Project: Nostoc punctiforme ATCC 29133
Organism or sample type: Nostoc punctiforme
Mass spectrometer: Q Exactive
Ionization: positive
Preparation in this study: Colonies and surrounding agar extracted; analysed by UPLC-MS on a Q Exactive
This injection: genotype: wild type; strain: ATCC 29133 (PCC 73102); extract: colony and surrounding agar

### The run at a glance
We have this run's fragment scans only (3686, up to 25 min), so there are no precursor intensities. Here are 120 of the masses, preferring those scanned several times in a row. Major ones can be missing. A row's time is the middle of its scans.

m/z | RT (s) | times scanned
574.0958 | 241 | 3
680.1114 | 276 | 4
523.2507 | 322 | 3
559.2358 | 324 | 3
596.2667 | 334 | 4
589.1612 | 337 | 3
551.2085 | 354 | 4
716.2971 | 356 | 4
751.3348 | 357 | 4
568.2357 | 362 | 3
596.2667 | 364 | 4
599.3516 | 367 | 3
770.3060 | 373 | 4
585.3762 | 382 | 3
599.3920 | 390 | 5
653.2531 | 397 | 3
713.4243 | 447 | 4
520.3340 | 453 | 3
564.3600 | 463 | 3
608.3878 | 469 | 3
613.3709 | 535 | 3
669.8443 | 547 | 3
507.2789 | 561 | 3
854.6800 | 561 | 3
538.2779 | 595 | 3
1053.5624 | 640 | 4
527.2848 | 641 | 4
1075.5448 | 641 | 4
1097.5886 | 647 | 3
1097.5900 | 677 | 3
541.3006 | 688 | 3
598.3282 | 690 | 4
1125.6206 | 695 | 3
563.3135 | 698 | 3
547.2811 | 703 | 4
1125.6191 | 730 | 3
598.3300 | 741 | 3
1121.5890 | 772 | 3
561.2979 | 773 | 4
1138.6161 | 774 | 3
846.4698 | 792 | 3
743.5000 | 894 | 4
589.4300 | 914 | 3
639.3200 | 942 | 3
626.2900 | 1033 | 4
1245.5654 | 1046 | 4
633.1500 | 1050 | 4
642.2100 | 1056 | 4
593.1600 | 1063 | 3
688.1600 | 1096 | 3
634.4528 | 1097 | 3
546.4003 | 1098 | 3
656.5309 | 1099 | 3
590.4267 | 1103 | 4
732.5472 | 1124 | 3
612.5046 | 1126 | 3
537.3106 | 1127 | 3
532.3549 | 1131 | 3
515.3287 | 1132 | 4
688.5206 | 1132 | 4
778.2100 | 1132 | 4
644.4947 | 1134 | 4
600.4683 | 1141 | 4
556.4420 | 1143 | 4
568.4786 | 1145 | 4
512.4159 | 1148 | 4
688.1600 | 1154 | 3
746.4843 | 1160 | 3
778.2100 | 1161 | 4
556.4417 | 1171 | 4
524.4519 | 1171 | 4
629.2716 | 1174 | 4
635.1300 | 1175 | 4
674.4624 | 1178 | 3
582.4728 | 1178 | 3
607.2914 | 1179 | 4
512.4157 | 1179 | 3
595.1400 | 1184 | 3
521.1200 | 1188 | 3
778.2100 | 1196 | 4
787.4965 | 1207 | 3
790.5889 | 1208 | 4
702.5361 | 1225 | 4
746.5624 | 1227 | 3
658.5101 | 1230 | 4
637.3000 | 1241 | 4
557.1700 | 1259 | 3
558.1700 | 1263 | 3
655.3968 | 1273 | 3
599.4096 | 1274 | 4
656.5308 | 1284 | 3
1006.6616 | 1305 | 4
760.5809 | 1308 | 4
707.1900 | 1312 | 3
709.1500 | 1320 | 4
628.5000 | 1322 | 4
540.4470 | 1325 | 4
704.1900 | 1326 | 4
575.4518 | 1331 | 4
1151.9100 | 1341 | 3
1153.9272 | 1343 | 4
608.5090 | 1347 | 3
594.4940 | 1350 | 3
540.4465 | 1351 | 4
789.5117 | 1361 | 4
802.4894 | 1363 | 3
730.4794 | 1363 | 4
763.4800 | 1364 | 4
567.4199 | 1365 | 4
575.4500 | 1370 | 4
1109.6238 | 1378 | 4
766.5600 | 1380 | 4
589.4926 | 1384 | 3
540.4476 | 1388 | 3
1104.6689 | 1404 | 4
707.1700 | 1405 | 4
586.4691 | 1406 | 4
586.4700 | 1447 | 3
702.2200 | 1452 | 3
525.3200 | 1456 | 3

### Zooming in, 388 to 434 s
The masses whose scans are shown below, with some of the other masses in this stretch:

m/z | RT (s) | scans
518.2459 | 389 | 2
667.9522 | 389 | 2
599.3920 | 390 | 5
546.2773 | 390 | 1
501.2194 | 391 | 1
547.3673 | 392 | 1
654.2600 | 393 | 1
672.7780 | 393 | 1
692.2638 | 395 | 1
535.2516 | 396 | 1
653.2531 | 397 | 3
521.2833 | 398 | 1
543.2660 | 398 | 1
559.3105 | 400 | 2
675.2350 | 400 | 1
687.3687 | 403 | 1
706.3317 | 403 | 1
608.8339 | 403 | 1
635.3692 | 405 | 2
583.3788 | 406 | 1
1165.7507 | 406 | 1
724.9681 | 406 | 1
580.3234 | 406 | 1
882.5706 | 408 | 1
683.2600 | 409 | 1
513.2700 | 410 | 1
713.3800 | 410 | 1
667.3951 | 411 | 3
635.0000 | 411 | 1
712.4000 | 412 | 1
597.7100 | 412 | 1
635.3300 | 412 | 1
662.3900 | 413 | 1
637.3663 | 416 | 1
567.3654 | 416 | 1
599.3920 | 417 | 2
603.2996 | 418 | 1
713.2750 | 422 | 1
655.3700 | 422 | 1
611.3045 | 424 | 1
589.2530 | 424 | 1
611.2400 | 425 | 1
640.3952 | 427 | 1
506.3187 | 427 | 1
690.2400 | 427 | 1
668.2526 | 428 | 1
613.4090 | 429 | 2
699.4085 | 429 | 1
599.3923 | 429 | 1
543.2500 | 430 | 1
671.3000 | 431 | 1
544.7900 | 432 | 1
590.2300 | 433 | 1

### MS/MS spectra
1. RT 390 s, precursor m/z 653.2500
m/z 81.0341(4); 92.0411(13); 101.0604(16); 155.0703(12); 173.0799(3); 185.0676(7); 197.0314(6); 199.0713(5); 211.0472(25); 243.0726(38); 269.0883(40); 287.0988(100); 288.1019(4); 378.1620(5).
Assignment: C35H39F2N2O6S+ fits the precursor's mass; [M+H]+ of C35H38F2N2O6S. Structure not assigned.
Peaks:
  101.0604 C5H9O2+

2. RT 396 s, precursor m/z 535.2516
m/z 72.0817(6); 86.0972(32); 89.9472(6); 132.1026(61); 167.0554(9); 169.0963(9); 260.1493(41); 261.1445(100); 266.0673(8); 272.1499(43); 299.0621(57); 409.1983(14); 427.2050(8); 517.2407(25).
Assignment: By mass alone: 132.1026 C6H14NO2+, 86.0972 C5H12N+, 72.0817 C4H10N+. Commonly read as 86.0972 (leucine or isoleucine immonium), though other structures fit.

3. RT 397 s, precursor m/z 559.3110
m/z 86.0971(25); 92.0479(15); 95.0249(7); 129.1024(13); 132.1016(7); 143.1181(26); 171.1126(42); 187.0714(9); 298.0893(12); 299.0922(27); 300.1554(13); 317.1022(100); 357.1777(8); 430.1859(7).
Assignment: C24H43N6O9+; most likely C24H42N6O9 as [M+H]+. No structure assigned. A better scan would help confirm this.
Peaks:
  86.0971 C5H12N+
  95.0249 C4H3N2O+
  129.1024 C6H13N2O+
  132.1016 C6H14NO2+
  143.1181 C7H15N2O+
  187.0714 C7H11N2O4+
  298.0893 C8H16N3O9+
  299.0922 C17H15O5+
  357.1777 C15H25N4O6+
  430.1859 C18H28N3O9+

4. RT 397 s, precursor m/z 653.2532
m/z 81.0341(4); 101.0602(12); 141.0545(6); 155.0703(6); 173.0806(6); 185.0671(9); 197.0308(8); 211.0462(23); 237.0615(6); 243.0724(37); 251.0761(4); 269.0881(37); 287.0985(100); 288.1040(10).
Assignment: Formula candidates: C25H41N4O16+ 0.15. By mass alone: 101.0602 C5H9O2+.

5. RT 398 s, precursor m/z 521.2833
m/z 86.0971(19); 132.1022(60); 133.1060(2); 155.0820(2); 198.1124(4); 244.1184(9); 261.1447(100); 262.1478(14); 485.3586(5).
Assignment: The ion is C22H41N4O10+.
Peaks:
  86.0971 C5H12N+
  132.1022 C6H14NO2+
  244.1184 C11H18NO5+
  261.1447 C11H21N2O5+

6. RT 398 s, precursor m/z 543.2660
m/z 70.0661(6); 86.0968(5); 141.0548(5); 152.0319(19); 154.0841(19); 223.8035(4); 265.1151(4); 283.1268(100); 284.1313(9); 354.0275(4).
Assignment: The ion is C22H40N4NaO10+. Likely class: Carboxylic acids and derivatives.
Peaks:
  70.0661 C4H8N+
  86.0968 C5H12N+
  141.0548 C7H9O3+
  154.0841 C6H13NNaO2+

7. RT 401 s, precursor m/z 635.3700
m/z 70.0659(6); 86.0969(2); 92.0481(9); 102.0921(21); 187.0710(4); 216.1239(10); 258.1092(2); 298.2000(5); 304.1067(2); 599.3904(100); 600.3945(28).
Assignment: By mass alone: 102.0921 C5H12NO+, 70.0659 C4H8N+.

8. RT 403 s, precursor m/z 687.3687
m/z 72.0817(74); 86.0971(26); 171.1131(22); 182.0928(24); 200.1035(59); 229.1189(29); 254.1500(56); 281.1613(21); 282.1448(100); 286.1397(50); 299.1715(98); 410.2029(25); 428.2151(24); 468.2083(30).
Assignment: By mass alone: 86.0971 C5H12N+, 72.0817 C4H10N+. Commonly read as 86.0971 (leucine or isoleucine immonium), though other structures fit.

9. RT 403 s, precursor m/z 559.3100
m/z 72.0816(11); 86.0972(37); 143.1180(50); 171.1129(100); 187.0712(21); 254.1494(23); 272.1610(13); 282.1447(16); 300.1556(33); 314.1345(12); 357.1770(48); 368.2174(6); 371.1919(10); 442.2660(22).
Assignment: C24H43N6O9+; most likely C24H42N6O9 as [M+H]+. No structure assigned.
Peaks:
  72.0816 C4H10N+
  86.0972 C5H12N+
  143.1180 C7H15N2O+
  171.1129 C8H15N2O2+
  272.1610 C12H22N3O4+
  357.1770 C15H25N4O6+

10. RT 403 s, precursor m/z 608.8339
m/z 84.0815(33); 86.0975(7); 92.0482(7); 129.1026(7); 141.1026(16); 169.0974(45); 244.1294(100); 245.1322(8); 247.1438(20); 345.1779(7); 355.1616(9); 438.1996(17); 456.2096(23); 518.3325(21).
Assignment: By mass alone: 86.0975 C5H12N+, 84.0815 C5H10N+. Commonly read as 84.0815 (lysine or pipecolate immonium), though other structures fit.

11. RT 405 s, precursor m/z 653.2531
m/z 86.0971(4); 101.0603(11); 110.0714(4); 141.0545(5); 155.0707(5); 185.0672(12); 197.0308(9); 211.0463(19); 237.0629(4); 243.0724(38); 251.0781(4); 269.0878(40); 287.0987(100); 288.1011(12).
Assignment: Formula candidates: C25H41N4O16+ 0.24. By mass alone: 101.0603 C5H9O2+.

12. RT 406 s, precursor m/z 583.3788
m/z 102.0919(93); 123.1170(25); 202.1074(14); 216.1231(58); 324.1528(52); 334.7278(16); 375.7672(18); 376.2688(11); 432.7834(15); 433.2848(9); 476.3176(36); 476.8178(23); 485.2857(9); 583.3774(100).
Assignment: By mass alone: 123.1170 C9H15+, 102.0919 C5H12NO+.

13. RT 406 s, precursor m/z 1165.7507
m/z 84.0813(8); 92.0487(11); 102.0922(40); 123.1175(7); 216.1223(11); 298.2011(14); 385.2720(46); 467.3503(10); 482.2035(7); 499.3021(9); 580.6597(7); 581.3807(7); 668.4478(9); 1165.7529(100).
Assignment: By mass alone: 123.1175 C9H15+, 102.0922 C5H12NO+, 84.0813 C5H10N+. Commonly read as 84.0813 (lysine or pipecolate immonium), though other structures fit.

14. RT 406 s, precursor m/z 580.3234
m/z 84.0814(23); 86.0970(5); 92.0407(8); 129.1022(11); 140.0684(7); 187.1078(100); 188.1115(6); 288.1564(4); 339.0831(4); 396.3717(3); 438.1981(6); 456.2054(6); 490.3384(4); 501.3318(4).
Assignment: By mass alone: 86.0970 C5H12N+, 84.0814 C5H10N+. Commonly read as 84.0814 (lysine or pipecolate immonium), though other structures fit.

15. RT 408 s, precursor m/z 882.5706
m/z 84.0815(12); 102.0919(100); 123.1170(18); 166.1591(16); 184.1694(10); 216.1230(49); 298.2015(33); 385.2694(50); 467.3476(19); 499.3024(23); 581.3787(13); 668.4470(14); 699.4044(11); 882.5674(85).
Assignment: By mass alone: 166.1591 C11H20N+, 123.1170 C9H15+, 102.0919 C5H12NO+, 84.0815 C5H10N+.

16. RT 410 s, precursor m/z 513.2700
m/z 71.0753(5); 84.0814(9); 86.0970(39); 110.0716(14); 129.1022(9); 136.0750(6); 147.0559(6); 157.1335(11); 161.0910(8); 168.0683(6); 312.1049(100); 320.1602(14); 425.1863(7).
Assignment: By mass alone: 110.0716 C5H8N3+, 86.0970 C5H12N+, 84.0814 C5H10N+. Commonly read as 86.0970 (leucine or isoleucine immonium), though other structures fit.

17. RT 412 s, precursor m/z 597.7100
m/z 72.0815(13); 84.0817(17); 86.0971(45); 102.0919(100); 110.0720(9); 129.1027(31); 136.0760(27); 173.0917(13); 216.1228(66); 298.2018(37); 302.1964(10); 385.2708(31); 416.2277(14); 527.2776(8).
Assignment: By mass alone: 102.0919 C5H12NO+, 86.0971 C5H12N+, 84.0817 C5H10N+, 72.0815 C4H10N+. Commonly read as 86.0971 (leucine or isoleucine immonium), 84.0817 (lysine or pipecolate immonium), though other structures fit.

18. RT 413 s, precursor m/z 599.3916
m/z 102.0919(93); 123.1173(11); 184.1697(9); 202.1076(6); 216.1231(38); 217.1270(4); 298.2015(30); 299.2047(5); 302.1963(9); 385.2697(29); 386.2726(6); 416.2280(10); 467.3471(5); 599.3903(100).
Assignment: By mass alone: 123.1173 C9H15+, 102.0919 C5H12NO+.

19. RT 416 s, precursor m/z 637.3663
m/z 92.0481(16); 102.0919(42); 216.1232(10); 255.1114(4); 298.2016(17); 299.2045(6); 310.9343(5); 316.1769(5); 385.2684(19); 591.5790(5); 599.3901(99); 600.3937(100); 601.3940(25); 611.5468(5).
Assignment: Losses from the precursor: HCl to 601.3940. By mass alone: 102.0919 C5H12NO+.

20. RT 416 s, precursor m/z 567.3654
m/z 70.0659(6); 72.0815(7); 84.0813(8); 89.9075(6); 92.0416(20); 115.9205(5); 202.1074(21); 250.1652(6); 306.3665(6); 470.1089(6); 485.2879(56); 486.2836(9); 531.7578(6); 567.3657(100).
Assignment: By mass alone: 84.0813 C5H10N+, 72.0815 C4H10N+, 70.0659 C4H8N+.

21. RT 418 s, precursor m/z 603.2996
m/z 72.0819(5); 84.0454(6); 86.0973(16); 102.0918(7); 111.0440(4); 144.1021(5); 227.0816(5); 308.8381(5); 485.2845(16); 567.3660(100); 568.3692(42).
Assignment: By mass alone: 102.0918 C5H12NO+, 86.0973 C5H12N+, 84.0454 C4H6NO+. Commonly read as 86.0973 (leucine or isoleucine immonium), though other structures fit.

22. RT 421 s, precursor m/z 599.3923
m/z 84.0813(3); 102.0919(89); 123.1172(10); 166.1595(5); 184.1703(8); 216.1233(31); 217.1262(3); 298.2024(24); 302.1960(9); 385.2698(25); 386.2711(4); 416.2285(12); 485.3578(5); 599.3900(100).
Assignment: By mass alone: 166.1595 C11H20N+, 123.1172 C9H15+, 102.0919 C5H12NO+.

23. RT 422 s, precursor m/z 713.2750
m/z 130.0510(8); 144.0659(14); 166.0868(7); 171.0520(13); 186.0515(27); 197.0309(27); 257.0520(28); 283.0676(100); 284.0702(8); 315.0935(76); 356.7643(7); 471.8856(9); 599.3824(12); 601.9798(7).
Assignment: By mass alone: 144.0659 C6H10NO3+, 130.0510 C5H8NO3+.

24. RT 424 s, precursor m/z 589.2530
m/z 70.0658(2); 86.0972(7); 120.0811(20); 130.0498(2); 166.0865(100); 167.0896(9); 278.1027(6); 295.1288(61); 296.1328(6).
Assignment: The ion is C28H37N4O10+. Likely class: Carboxylic acids and derivatives.
Peaks:
  86.0972 C5H12N+
  120.0811 C8H10N+
  166.0865 C9H12NO2+
  278.1027 C14H16NO5+
  295.1288 C14H19N2O5+

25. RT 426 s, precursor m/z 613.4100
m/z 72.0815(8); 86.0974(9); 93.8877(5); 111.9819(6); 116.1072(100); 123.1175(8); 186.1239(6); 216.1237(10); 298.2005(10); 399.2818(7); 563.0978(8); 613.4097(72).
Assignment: C32H57N2O9+; most likely C32H56N2O9 as [M+H]+. No structure assigned.
Peaks:
  72.0815 C4H10N+
  86.0974 C5H12N+
  116.1072 C6H14NO+
  123.1175 C9H15+
  216.1237 C10H18NO4+
  613.4097 C32H57N2O9+ (precursor)

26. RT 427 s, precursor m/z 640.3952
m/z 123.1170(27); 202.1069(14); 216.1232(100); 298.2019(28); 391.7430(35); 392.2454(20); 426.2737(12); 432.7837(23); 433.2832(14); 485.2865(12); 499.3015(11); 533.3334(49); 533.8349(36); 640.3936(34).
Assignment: By mass alone: 123.1170 C9H15+.

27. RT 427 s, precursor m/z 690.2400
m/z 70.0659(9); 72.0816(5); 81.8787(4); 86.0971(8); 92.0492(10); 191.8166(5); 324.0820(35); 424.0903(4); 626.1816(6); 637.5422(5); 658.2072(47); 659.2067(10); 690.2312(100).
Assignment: By mass alone: 92.0492 C6H6N+, 86.0971 C5H12N+, 72.0816 C4H10N+, 70.0659 C4H8N+. Commonly read as 86.0971 (leucine or isoleucine immonium), 70.0659 (proline immonium), though other structures fit.

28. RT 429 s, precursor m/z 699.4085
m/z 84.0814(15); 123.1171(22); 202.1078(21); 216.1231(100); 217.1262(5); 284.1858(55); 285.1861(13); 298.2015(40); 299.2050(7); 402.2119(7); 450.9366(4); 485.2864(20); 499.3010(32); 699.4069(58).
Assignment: Formula candidates: C42H53F2N4O3+ 0.34. By mass alone: 123.1171 C9H15+, 84.0814 C5H10N+. Commonly read as 84.0814 (lysine or pipecolate immonium), though other structures fit.

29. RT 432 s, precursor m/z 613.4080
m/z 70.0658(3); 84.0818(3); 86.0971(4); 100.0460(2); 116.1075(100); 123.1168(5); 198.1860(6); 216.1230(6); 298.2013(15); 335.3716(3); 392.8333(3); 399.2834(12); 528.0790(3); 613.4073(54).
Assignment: C32H57N2O9+; most likely C32H56N2O9 as [M+H]+. No structure assigned.
Peaks:
  116.1075 C6H14NO+
  123.1168 C9H15+
  198.1860 C12H24NO+
  216.1230 C10H18NO4+
  298.2013 C16H28NO4+
  613.4073 C32H57N2O9+ (precursor)

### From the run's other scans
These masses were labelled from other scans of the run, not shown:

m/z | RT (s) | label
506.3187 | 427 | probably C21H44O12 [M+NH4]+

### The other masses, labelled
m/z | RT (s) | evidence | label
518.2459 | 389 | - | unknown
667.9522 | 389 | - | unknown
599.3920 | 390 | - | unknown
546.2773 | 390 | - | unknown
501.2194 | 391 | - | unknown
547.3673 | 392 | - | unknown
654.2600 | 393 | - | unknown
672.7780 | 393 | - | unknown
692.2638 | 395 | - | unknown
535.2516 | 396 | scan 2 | unknown
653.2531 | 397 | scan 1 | probably C35H38F2N2O6S [M+H]+
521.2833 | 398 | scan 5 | C22H41N4O10+
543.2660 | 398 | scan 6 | C22H40N4NaO10+
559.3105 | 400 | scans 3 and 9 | probably C24H42N6O9 [M+H]+
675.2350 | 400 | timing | probably [M+Na]+ of the molecule that gives 653.2531 (C35H38F2N2O6S)
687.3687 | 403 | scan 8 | unknown
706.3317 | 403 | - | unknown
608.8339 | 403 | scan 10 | unknown
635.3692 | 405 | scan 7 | unknown
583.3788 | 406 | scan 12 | unknown
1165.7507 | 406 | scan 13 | unknown
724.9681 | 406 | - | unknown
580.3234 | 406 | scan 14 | unknown
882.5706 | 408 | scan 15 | unknown
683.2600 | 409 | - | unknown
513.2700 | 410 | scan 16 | unknown
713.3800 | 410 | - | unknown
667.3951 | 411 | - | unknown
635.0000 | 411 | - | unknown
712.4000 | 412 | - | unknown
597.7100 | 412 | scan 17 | unknown
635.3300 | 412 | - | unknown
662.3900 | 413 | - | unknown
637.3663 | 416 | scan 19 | unknown
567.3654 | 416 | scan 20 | unknown
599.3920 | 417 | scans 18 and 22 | unknown
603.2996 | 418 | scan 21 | unknown
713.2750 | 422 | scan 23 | unknown
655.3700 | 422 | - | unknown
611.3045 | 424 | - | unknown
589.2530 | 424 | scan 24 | C28H37N4O10+
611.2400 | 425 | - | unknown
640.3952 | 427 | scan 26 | unknown
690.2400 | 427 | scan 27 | unknown
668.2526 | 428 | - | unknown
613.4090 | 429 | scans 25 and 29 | probably C32H56N2O9 [M+H]+
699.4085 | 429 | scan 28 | unknown
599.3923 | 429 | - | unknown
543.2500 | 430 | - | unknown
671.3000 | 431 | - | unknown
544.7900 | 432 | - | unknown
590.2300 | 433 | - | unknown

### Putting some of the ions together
- At 397 s, 2 masses probably come from one molecule, C35H38F2N2O6S: 653.2531 [M+H]+ and 675.2350 [M+Na]+.